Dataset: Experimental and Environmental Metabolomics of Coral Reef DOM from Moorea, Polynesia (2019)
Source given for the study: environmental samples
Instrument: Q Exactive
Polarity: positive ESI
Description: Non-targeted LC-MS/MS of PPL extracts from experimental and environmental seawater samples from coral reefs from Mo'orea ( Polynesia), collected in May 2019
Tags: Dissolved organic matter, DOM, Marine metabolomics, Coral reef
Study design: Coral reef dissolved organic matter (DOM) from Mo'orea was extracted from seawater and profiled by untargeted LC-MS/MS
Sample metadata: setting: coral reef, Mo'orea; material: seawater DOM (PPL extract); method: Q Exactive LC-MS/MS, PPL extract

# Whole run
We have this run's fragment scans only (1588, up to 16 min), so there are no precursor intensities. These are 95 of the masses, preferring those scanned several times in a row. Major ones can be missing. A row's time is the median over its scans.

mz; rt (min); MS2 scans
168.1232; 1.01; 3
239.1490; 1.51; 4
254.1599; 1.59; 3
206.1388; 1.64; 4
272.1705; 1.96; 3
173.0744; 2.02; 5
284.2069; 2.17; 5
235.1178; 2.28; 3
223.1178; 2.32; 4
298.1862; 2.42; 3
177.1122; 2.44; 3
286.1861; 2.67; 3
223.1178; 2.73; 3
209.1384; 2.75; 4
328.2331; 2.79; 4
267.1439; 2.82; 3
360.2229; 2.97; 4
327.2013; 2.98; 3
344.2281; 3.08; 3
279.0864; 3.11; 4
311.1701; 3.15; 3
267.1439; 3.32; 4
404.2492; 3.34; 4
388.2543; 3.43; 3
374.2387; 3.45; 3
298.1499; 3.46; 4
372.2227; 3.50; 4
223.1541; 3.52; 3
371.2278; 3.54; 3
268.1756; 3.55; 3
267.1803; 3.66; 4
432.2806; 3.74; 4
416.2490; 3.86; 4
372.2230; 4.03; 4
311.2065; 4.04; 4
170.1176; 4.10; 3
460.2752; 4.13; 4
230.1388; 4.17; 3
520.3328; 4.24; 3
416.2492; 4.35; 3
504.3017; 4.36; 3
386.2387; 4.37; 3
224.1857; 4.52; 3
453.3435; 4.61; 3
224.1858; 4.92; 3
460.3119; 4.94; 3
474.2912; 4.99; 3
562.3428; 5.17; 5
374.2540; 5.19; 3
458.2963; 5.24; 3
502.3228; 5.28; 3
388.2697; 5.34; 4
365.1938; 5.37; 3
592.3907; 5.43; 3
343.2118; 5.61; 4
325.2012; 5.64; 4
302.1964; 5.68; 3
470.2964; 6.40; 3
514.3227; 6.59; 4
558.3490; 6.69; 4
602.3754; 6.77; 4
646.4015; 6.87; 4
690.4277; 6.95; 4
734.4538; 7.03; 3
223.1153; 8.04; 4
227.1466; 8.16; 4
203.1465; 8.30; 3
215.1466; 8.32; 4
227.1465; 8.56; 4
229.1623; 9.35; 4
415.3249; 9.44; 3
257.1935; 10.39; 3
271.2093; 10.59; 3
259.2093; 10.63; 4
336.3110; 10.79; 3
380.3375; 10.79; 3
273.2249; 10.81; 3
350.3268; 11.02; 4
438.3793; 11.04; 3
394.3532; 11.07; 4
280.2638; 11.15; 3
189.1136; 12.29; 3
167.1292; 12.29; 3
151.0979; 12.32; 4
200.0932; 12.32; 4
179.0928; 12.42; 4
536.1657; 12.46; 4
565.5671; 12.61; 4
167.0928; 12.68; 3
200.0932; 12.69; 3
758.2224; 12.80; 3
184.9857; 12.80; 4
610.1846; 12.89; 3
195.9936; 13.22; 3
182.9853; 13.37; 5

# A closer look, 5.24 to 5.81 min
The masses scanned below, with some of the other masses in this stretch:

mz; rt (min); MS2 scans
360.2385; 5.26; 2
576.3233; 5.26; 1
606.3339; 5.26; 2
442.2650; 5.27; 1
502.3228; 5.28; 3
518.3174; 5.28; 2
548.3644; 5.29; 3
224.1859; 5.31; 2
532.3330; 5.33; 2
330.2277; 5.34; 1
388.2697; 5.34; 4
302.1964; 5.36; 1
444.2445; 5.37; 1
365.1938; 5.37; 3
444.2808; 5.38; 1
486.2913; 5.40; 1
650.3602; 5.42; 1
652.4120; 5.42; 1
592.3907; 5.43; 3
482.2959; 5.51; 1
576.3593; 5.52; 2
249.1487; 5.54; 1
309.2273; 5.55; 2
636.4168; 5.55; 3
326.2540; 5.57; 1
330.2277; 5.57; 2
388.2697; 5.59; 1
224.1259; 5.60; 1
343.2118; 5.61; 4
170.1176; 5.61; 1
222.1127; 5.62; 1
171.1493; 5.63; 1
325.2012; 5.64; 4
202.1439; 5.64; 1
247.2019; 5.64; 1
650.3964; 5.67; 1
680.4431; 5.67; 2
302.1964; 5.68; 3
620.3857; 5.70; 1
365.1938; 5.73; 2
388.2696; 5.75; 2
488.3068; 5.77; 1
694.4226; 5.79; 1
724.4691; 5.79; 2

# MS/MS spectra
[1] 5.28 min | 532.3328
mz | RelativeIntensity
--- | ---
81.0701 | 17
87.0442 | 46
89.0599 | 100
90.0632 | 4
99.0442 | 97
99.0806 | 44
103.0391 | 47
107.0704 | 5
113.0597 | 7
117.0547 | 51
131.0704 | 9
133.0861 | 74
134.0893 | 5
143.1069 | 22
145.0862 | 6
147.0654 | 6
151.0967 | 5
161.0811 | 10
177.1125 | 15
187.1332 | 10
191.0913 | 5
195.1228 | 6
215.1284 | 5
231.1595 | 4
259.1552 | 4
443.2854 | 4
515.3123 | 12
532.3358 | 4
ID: Likely formula C23H46O12 ([M+NH4]+, ion C23H50NO12+).
Assigned peaks: 81.0701 C6H9+; 87.0442 C4H7O2+; 89.0599 C4H9O2+; 99.0442 C5H7O2+; 99.0806 C6H11O+; 103.0391 C4H7O3+; 107.0704 C4H11O3+; 113.0597 C6H9O2+; 117.0547 C5H9O3+; 131.0704 C6H11O3+; 143.1069 C8H15O2+; 145.0862 C7H13O3+; 147.0654 C6H11O4+; 151.0967 C6H15O4+; 161.0811 C7H13O4+; 177.1125 C8H17O4+; 187.1332 C10H19O3+; 191.0913 C8H15O5+; 195.1228 C8H19O5+; 215.1284 C11H19O4+; 532.3358 precursor

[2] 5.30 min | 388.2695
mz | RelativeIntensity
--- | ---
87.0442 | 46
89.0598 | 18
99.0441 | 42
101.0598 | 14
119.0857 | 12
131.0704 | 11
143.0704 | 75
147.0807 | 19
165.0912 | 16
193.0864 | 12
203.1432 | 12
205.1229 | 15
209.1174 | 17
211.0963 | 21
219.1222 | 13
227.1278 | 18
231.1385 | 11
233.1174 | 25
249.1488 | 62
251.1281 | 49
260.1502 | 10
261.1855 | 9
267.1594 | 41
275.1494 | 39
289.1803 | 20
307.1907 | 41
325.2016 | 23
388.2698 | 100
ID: Likely formula C20H34O6 ([M+NH4]+, ion C20H38NO6+).
Assigned peaks: 87.0442 C4H7O2+; 89.0598 C4H9O2+; 99.0441 C5H7O2+; 101.0598 C5H9O2+; 119.0857 C9H11+; 131.0704 C6H11O3+; 143.0704 C7H11O3+; 147.0807 C10H11O+; 165.0912 C10H13O2+; 193.0864 C11H13O3+; 203.1432 C14H19O+; 205.1229 C13H17O2+; 209.1174 C12H17O3+; 211.0963 C11H15O4+; 219.1222 C10H19O5+; 227.1278 C12H19O4+; 260.1502 C12H22NO5+; 261.1855 C17H25O2+; 275.1494 C13H23O6+; 289.1803 C18H25O3+; 307.1907 C18H27O4+; 325.2016 C18H29O5+; 388.2698 precursor

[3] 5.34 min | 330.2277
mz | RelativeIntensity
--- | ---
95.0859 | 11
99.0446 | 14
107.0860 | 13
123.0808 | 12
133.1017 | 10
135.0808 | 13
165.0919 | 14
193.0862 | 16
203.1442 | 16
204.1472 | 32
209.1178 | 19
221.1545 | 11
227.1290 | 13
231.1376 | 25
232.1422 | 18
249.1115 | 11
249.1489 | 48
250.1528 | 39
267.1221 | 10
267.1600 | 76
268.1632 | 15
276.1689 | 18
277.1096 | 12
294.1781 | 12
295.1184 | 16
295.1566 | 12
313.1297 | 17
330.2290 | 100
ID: Likely formula C17H28O5 ([M+NH4]+, ion C17H32NO5+).
Assigned peaks: 95.0859 C7H11+; 99.0446 C5H7O2+; 107.0860 C8H11+; 123.0808 C8H11O+; 135.0808 C9H11O+; 165.0919 C10H13O2+; 203.1442 C14H19O+; 221.1545 C14H21O2+; 227.1290 C12H19O4+; 231.1376 C15H19O2+; 249.1489 C15H21O3+; 267.1600 C15H23O4+; 330.2290 precursor

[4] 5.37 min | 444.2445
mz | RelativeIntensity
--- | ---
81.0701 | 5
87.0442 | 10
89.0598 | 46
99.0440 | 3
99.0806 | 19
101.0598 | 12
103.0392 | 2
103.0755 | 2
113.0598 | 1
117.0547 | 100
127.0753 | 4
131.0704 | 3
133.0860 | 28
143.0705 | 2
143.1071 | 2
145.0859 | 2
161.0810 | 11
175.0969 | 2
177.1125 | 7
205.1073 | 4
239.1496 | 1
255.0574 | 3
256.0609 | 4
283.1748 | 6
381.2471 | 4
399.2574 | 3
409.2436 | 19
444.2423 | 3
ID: Likely formula C18H34O11 ([M+NH4]+, ion C18H38NO11+). Likely class: Carboxylic acids and derivatives.
Assigned peaks: 81.0701 C6H9+; 87.0442 C4H7O2+; 89.0598 C4H9O2+; 99.0806 C6H11O+; 101.0598 C5H9O2+; 117.0547 C5H9O3+; 127.0753 C7H11O2+; 161.0810 C7H13O4+; 177.1125 C8H17O4+; 205.1073 C9H17O5+; 283.1748 C12H27O7+; 444.2423 precursor
Possible structures for C18H34O11 [M+NH4]+ (probability): COC(=O)COCCOCCOCCOCCOCCOCCOCC(=O)OC (49%); O=C(O)CCOCCOCCOCCOCCOCCOCCOCCC(=O)O (15%); COC(=O)CCOCCOCCOCCOCCOCCOCCOCC(=O)O (4%); other (32%)

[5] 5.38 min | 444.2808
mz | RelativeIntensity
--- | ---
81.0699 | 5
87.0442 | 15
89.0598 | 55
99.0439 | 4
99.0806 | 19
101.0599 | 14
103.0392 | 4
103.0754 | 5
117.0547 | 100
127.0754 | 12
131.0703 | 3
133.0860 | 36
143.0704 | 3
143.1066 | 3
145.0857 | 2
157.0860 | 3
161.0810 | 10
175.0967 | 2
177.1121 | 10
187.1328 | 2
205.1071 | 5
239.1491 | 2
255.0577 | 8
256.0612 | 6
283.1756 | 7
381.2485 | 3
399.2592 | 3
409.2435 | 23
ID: Likely formula C19H38O10 ([M+NH4]+, ion C19H42NO10+).
Assigned peaks: 81.0699 C6H9+; 87.0442 C4H7O2+; 89.0598 C4H9O2+; 99.0806 C6H11O+; 101.0599 C5H9O2+; 103.0392 C4H7O3+; 103.0754 C5H11O2+; 117.0547 C5H9O3+; 127.0754 C7H11O2+; 161.0810 C7H13O4+; 177.1121 C8H17O4+; 205.1071 C9H17O5+; 283.1756 C12H27O7+; 409.2435 C19H37O9+ (H2O + NH3 lost)

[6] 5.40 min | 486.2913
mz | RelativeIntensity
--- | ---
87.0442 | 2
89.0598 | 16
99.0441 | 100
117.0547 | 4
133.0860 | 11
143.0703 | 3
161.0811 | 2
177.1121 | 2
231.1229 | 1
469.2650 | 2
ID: [M+NH4]+ of C21H40O11; best candidate, uncertain: C=CC(=O)OCCOCCOCCOCCOCCOCCOCCOCCOCCO. Likely class: Carboxylic acids and derivatives.
Assigned peaks: 89.0598 C4H9O2+; 99.0441 C5H7O2+
Possible structures for C21H40O11 [M+NH4]+ (probability): C=CC(=O)OCCOCCOCCOCCOCCOCCOCCOCCOCCO (66%); COC=C(C)C(=O)OCCOCCOCCOCCOCCOCCOCCOCCO (6%); other (28%)

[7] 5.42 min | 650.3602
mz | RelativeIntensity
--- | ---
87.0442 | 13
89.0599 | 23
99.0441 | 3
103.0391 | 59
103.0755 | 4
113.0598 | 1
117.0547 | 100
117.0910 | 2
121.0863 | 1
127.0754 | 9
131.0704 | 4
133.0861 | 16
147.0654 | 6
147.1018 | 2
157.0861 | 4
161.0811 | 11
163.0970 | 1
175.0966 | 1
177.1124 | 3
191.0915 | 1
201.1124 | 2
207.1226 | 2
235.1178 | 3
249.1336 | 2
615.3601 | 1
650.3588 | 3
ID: Likely COC(=O)COCCOCCOCCOCCOCCOCCOCCOCCOCCOCCOCCOCC(=O)O (C27H52O16, [M+NH4]+).
Assigned peaks: 87.0442 C4H7O2+; 89.0599 C4H9O2+; 103.0391 C4H7O3+; 103.0755 C5H11O2+; 117.0547 C5H9O3+ (piece *CCOCC(=O)OC); 127.0754 C7H11O2+; 147.0654 C6H11O4+; 161.0811 C7H13O4+ (piece *CCOCCOCC(=O)OC); 650.3588 precursor
Possible structures for C27H52O16 [M+NH4]+ (probability): COC(=O)COCCOCCOCCOCCOCCOCCOCCOCCOCCOCCOCCOCC(=O)O (70%); other (30%)

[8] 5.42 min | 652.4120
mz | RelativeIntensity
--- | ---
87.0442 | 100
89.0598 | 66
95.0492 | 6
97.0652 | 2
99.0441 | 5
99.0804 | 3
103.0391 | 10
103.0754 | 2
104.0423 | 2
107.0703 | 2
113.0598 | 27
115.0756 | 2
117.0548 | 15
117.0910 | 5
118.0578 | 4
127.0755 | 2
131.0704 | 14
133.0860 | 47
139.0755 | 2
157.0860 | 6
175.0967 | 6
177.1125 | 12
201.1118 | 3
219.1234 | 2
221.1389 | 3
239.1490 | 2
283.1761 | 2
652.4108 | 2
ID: [M+NH4]+ of C28H58O15; best candidate, uncertain: HO-PEG14-OH, OCCOCCOCCOCCOCCOCCOCCOCCOCCOCCOCCOCCOCCOCCO.
Assigned peaks: 87.0442 C4H7O2+; 89.0598 C4H9O2+; 95.0492 C6H7O+; 99.0441 C5H7O2+; 103.0391 C4H7O3+; 113.0598 C6H9O2+; 117.0548 C5H9O3+; 117.0910 C6H13O2+; 131.0704 C6H11O3+; 157.0860 C8H13O3+; 175.0967 C8H15O4+; 177.1125 C8H17O4+; 652.4108 precursor
Possible structures for C28H58O15 [M+NH4]+ (probability): HO-PEG14-OH, OCCOCCOCCOCCOCCOCCOCCOCCOCCOCCOCCOCCOCCOCCO (68%); other (32%)

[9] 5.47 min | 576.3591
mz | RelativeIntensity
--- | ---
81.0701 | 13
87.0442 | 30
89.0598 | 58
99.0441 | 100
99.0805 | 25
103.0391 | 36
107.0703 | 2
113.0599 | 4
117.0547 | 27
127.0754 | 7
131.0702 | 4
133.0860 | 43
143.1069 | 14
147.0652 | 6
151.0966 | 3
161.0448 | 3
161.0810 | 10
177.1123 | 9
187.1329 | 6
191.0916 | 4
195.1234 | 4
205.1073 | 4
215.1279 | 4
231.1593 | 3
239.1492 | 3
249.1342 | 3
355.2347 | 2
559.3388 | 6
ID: Likely formula C25H50O13 ([M+NH4]+, ion C25H54NO13+).
Assigned peaks: 81.0701 C6H9+; 87.0442 C4H7O2+; 89.0598 C4H9O2+; 99.0441 C5H7O2+; 99.0805 C6H11O+; 103.0391 C4H7O3+; 117.0547 C5H9O3+; 127.0754 C7H11O2+; 131.0702 C6H11O3+; 143.1069 C8H15O2+; 147.0652 C6H11O4+; 161.0810 C7H13O4+; 177.1123 C8H17O4+; 187.1329 C10H19O3+; 205.1073 C9H17O5+; 215.1279 C11H19O4+

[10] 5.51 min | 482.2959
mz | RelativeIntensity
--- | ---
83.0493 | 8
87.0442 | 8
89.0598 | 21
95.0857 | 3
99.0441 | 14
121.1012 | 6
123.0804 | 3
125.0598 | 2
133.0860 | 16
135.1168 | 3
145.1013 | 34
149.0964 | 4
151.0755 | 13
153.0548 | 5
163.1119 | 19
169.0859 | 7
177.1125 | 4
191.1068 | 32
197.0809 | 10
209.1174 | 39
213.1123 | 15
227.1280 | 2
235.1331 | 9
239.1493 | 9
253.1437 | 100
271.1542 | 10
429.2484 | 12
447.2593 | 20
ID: Likely formula C22H40O10 ([M+NH4]+, ion C22H44NO10+).
Assigned peaks: 83.0493 C5H7O+; 87.0442 C4H7O2+; 89.0598 C4H9O2+; 99.0441 C5H7O2+; 121.1012 C9H13+; 145.1013 C11H13+; 151.0755 C9H11O2+; 153.0548 C8H9O3+; 163.1119 C11H15O+; 169.0859 C9H13O3+; 177.1125 C8H17O4+; 191.1068 C12H15O2+; 197.0809 C10H13O4+; 209.1174 C12H17O3+; 213.1123 C11H17O4+; 235.1331 C14H19O3+; 239.1493 C10H23O6+; 253.1437 C14H21O4+; 429.2484 C22H37O8+ (2 H2O + NH3 lost); 447.2593 C22H39O9+ (H2O + NH3 lost)

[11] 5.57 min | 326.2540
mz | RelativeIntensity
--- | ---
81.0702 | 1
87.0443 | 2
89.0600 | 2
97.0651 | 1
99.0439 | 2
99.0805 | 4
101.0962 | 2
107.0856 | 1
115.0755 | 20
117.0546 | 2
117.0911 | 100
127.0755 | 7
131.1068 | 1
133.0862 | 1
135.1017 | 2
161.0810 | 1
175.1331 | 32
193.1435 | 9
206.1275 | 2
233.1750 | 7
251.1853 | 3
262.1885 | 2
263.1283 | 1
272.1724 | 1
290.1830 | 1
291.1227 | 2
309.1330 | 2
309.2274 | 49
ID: [M+NH4]+ of C15H32O6; a weak lead is PPG (5), CC(O)COC(C)COC(C)COC(C)COC(C)CO or something close to it.
Assigned peaks: 99.0805 C6H11O+; 115.0755 C6H11O2+; 117.0911 C6H13O2+; 127.0755 C7H11O2+; 175.1331 C9H19O3+; 193.1435 C9H21O4+; 233.1750 C12H25O4+; 309.2274 C15H33O6+ (NH3 lost)
Possible structures for C15H32O6 [M+NH4]+ (probability): PPG (5), CC(O)COC(C)COC(C)COC(C)COC(C)CO (33%); OCCCOCCCOCCCOCCCOCCCO (22%); CC(O)COCC(C)OCC(C)OCC(C)OCC(C)O (in silico) (6%); CC(O)COC(C)COCC(C)OCC(C)OCC(C)O (4%); CC(O)COCC(C)OC(C)COCC(C)OC(C)CO (3%); other (32%)

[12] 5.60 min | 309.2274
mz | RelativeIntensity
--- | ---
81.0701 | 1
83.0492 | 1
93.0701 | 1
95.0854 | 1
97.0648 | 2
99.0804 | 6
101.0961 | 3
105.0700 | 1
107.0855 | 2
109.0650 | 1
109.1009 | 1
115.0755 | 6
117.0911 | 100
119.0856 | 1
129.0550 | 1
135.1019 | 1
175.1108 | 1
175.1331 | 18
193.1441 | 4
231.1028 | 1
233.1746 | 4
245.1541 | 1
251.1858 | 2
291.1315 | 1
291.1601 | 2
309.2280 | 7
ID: Comes out with scan 11, and the two masses fit one molecule, C15H32O6, as [M+NH4]+ there and [M+H]+ here. [M+H]+ of C15H32O6; a weak lead is PPG (5), CC(O)COC(C)COC(C)COC(C)COC(C)CO or something close to it. Likely class: Organooxygen compounds.
Assigned peaks: 99.0804 C6H11O+; 115.0755 C6H11O2+; 117.0911 C6H13O2+; 175.1331 C9H19O3+; 309.2280 precursor
Possible structures for C15H32O6 [M+H]+ (probability): PPG (5), CC(O)COC(C)COC(C)COC(C)COC(C)CO (20%); OCCCOCCCOCCCOCCCOCCCO (10%); CC(O)COCC(C)OC(C)COCC(C)OC(C)CO (8%); CC(O)COC(C)COCC(C)OCC(C)OCC(C)O (5%); CC(O)COCC(C)OCC(C)OCC(C)OCC(C)O (in silico) (3%); other (54%)

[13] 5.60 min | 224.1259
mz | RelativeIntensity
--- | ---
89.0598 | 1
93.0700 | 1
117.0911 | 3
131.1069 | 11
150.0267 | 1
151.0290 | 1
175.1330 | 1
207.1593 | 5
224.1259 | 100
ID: Likely formula C10H19NO3 ([M+Na]+, ion C10H19NNaO3+). This ion alone may not settle the call.
Assigned peaks: 89.0598 C4H9O2+; 93.0700 C7H9+; 117.0911 C6H13O2+; 131.1069 C7H15O2+ (C3H4NNaO lost); 175.1330 C9H19O3+ (CNNa lost); 224.1259 precursor

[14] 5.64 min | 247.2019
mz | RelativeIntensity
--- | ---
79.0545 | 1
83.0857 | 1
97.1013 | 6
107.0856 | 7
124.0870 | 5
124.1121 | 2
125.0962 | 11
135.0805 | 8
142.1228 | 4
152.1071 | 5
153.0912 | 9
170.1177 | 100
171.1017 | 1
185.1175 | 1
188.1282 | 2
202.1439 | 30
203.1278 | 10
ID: Ion formula probably C12H27N2O3+.
Assigned peaks: 97.1013 C7H13+; 107.0856 C8H11+; 125.0962 C8H13O+; 135.0805 C9H11O+; 152.1071 C9H14NO+; 170.1177 C9H16NO2+; 202.1439 C10H20NO3+ (C2H7N lost)

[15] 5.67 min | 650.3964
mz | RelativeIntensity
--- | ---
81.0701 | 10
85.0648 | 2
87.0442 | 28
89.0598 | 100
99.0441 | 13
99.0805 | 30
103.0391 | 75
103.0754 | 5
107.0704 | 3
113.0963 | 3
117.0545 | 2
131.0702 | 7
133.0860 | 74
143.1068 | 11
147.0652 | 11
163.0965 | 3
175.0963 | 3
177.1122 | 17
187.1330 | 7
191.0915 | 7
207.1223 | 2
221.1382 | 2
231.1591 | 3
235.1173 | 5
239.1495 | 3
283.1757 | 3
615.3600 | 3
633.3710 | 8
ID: Likely formula C28H56O15 ([M+NH4]+, ion C28H60NO15+).
Assigned peaks: 81.0701 C6H9+; 87.0442 C4H7O2+; 89.0598 C4H9O2+; 99.0441 C5H7O2+; 99.0805 C6H11O+; 103.0391 C4H7O3+; 103.0754 C5H11O2+; 131.0702 C6H11O3+; 143.1068 C8H15O2+; 147.0652 C6H11O4+; 177.1122 C8H17O4+; 187.1330 C10H19O3+; 191.0915 C8H15O5+; 235.1173 C10H19O6+; 633.3710 C28H57O15+ (NH3 lost)

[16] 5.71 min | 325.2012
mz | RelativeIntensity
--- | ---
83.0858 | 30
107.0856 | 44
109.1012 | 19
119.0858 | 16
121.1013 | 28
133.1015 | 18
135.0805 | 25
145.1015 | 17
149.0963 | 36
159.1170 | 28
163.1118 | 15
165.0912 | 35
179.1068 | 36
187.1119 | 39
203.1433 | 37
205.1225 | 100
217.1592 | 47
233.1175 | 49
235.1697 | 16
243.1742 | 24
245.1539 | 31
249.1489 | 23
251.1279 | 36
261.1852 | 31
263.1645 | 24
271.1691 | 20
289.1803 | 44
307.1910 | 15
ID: Ion formula C18H29O5+; adduct and structure open.
Assigned peaks: 83.0858 C6H11+; 107.0856 C8H11+; 109.1012 C8H13+; 119.0858 C9H11+; 121.1013 C9H13+; 135.0805 C9H11O+; 145.1015 C11H13+; 149.0963 C10H13O+; 159.1170 C12H15+; 163.1118 C11H15O+; 165.0912 C10H13O2+; 179.1068 C11H15O2+; 203.1433 C14H19O+; 205.1225 C13H17O2+; 217.1592 C15H21O+; 235.1697 C15H23O2+ (C3H6O3 lost); 243.1742 C17H23O+; 245.1539 C16H21O2+; 249.1489 C15H21O3+ (C3H8O2 lost); 251.1279 C14H19O4+ (C4H10O lost); 261.1852 C17H25O2+ (CH2O2 + H2O lost); 263.1645 C16H23O3+ (C2H6O2 lost); 271.1691 C18H23O2+ (3 H2O lost); 289.1803 C18H25O3+ (2 H2O lost); 307.1910 C18H27O4+ (H2O lost)

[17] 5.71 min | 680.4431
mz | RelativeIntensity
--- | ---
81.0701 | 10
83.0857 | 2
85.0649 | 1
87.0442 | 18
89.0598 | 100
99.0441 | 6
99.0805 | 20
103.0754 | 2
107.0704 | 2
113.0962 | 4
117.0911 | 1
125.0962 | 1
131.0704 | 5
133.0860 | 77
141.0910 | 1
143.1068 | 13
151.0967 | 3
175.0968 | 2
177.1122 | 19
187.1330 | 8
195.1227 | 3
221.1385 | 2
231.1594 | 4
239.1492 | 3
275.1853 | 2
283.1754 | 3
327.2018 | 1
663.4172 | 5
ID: [M+NH4]+ of C30H62O15; a weak lead is OCCOCCOCCOCCOCCOCCOCCCCOCCOCCOCCOCCOCCOCCOCCO or something close to it.
Assigned peaks: 81.0701 C6H9+; 87.0442 C4H7O2+; 89.0598 C4H9O2+; 99.0441 C5H7O2+; 99.0805 C6H11O+; 113.0962 C7H13O+; 131.0704 C6H11O3+; 143.1068 C8H15O2+; 177.1122 C8H17O4+; 187.1330 C10H19O3+; 231.1594 C12H23O4+; 663.4172 C30H63O15+ (NH3 lost)

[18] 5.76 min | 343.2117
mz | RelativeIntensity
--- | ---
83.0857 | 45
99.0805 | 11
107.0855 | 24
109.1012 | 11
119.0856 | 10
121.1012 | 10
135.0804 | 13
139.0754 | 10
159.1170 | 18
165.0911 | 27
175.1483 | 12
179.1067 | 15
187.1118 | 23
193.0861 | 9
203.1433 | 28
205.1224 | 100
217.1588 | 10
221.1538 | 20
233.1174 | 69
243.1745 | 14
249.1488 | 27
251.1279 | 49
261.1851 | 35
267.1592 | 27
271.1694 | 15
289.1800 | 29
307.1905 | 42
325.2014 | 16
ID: Ion formula probably C18H31O6+.
Assigned peaks: 83.0857 C6H11+; 99.0805 C6H11O+; 107.0855 C8H11+; 109.1012 C8H13+; 119.0856 C9H11+; 121.1012 C9H13+; 135.0804 C9H11O+; 139.0754 C8H11O2+; 159.1170 C12H15+; 165.0911 C10H13O2+; 175.1483 C13H19+; 179.1067 C11H15O2+; 187.1118 C13H15O+; 217.1588 C15H21O+; 221.1538 C14H21O2+; 243.1745 C17H23O+; 249.1488 C15H21O3+; 261.1851 C17H25O2+; 267.1592 C15H23O4+ (C3H8O2 lost); 271.1694 C18H23O2+; 289.1800 C18H25O3+ (3 H2O lost); 307.1905 C18H27O4+ (2 H2O lost); 325.2014 C18H29O5+ (H2O lost)

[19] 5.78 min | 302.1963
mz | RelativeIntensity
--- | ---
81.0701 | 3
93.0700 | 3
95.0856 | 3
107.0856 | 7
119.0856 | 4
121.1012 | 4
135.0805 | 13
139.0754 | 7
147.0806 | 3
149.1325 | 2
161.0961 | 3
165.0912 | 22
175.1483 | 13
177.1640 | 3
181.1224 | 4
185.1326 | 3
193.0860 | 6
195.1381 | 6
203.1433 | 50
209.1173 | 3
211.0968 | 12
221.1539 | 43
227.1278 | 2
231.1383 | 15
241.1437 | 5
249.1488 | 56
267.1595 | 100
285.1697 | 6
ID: Ion formula C15H28NO5+; adduct and structure open.
Assigned peaks: 107.0856 C8H11+; 121.1012 C9H13+; 135.0805 C9H11O+; 139.0754 C8H11O2+; 165.0912 C10H13O2+; 175.1483 C13H19+; 181.1224 C11H17O2+; 195.1381 C12H19O2+; 203.1433 C14H19O+; 221.1539 C14H21O2+; 231.1383 C15H19O2+; 241.1437 C13H21O4+ (C2H7NO lost); 249.1488 C15H21O3+ (2 H2O + NH3 lost); 267.1595 C15H23O4+ (H2O + NH3 lost); 285.1697 C15H25O5+ (NH3 lost)

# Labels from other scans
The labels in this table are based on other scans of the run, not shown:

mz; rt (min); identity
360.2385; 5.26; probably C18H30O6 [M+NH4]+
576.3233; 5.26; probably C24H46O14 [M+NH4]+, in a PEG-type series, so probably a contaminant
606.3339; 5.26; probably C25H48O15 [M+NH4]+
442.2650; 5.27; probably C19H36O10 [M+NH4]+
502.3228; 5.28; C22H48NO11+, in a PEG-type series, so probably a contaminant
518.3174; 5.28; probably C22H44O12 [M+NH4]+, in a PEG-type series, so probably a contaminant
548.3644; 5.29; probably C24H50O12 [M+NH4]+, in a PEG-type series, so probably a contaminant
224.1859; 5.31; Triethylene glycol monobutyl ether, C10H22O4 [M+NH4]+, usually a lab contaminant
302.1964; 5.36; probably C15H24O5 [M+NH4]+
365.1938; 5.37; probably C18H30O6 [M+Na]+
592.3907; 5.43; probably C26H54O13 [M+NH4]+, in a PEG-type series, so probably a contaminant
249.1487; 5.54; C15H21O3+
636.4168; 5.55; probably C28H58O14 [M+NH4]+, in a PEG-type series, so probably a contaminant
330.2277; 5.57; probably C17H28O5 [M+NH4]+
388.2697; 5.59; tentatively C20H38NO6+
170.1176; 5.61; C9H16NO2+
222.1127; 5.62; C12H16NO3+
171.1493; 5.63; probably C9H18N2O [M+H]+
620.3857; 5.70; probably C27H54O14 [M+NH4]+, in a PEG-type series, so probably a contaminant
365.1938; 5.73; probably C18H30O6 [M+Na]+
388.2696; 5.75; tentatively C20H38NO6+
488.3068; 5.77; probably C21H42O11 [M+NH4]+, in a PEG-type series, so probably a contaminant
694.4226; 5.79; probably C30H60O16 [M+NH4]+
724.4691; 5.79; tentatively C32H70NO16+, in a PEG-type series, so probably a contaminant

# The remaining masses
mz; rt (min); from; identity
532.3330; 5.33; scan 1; probably C23H46O12 [M+NH4]+, in a PEG-type series, so probably a contaminant
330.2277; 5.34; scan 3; probably C17H28O5 [M+NH4]+
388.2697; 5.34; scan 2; probably C20H34O6 [M+NH4]+
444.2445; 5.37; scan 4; probably C18H34O11 [M+NH4]+, in a PEG-type series, so probably a contaminant
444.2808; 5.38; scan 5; probably C19H38O10 [M+NH4]+, in a PEG-type series, so probably a contaminant
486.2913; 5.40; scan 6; tentatively C=CC(=O)OCCOCCOCCOCCOCCOCCOCCOCCOCCO, C21H40O11 [M+NH4]+, usually a lab contaminant
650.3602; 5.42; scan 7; likely COC(=O)COCCOCCOCCOCCOCCOCCOCCOCCOCCOCCOCCOCC(=O)O, C27H52O16 [M+NH4]+, usually a lab contaminant
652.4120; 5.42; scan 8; tentatively HO-PEG14-OH, C28H58O15 [M+NH4]+, usually a lab contaminant
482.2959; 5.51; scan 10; probably C22H40O10 [M+NH4]+
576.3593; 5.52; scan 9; probably C25H50O13 [M+NH4]+, in a PEG-type series, so probably a contaminant
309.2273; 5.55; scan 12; tentatively PPG (5) or an isomer, C15H32O6 [M+H]+, usually a lab contaminant
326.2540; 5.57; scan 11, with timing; probably [M+NH4]+ of the molecule that gives 309.2273 (tentatively PPG (5) or an isomer), usually a lab contaminant
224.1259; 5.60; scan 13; probably C10H19NO3 [M+Na]+
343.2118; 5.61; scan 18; tentatively C18H31O6+
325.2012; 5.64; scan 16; C18H29O5+
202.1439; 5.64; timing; probably [M+H]+ of the molecule that gives 224.1259 (C10H19NO3)
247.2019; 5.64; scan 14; tentatively C12H27N2O3+
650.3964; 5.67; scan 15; probably C28H56O15 [M+NH4]+
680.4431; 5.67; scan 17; tentatively OCCOCCOCCOCCOCCOCCOCCCCOCCOCCOCCOCCOCCOCCOCCO or an isomer, C30H62O15 [M+NH4]+, usually a lab contaminant
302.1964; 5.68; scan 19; C15H28NO5+

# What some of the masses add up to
- At 5.55 min, 2 masses probably come from one molecule, tentatively PPG (5) or an isomer (C15H32O6), usually a lab contaminant: 309.2273 [M+H]+ and 326.2540 [M+NH4]+.
- At 5.60 min, 2 masses probably come from one molecule, C10H19NO3: 224.1259 [M+Na]+ and 202.1439 [M+H]+.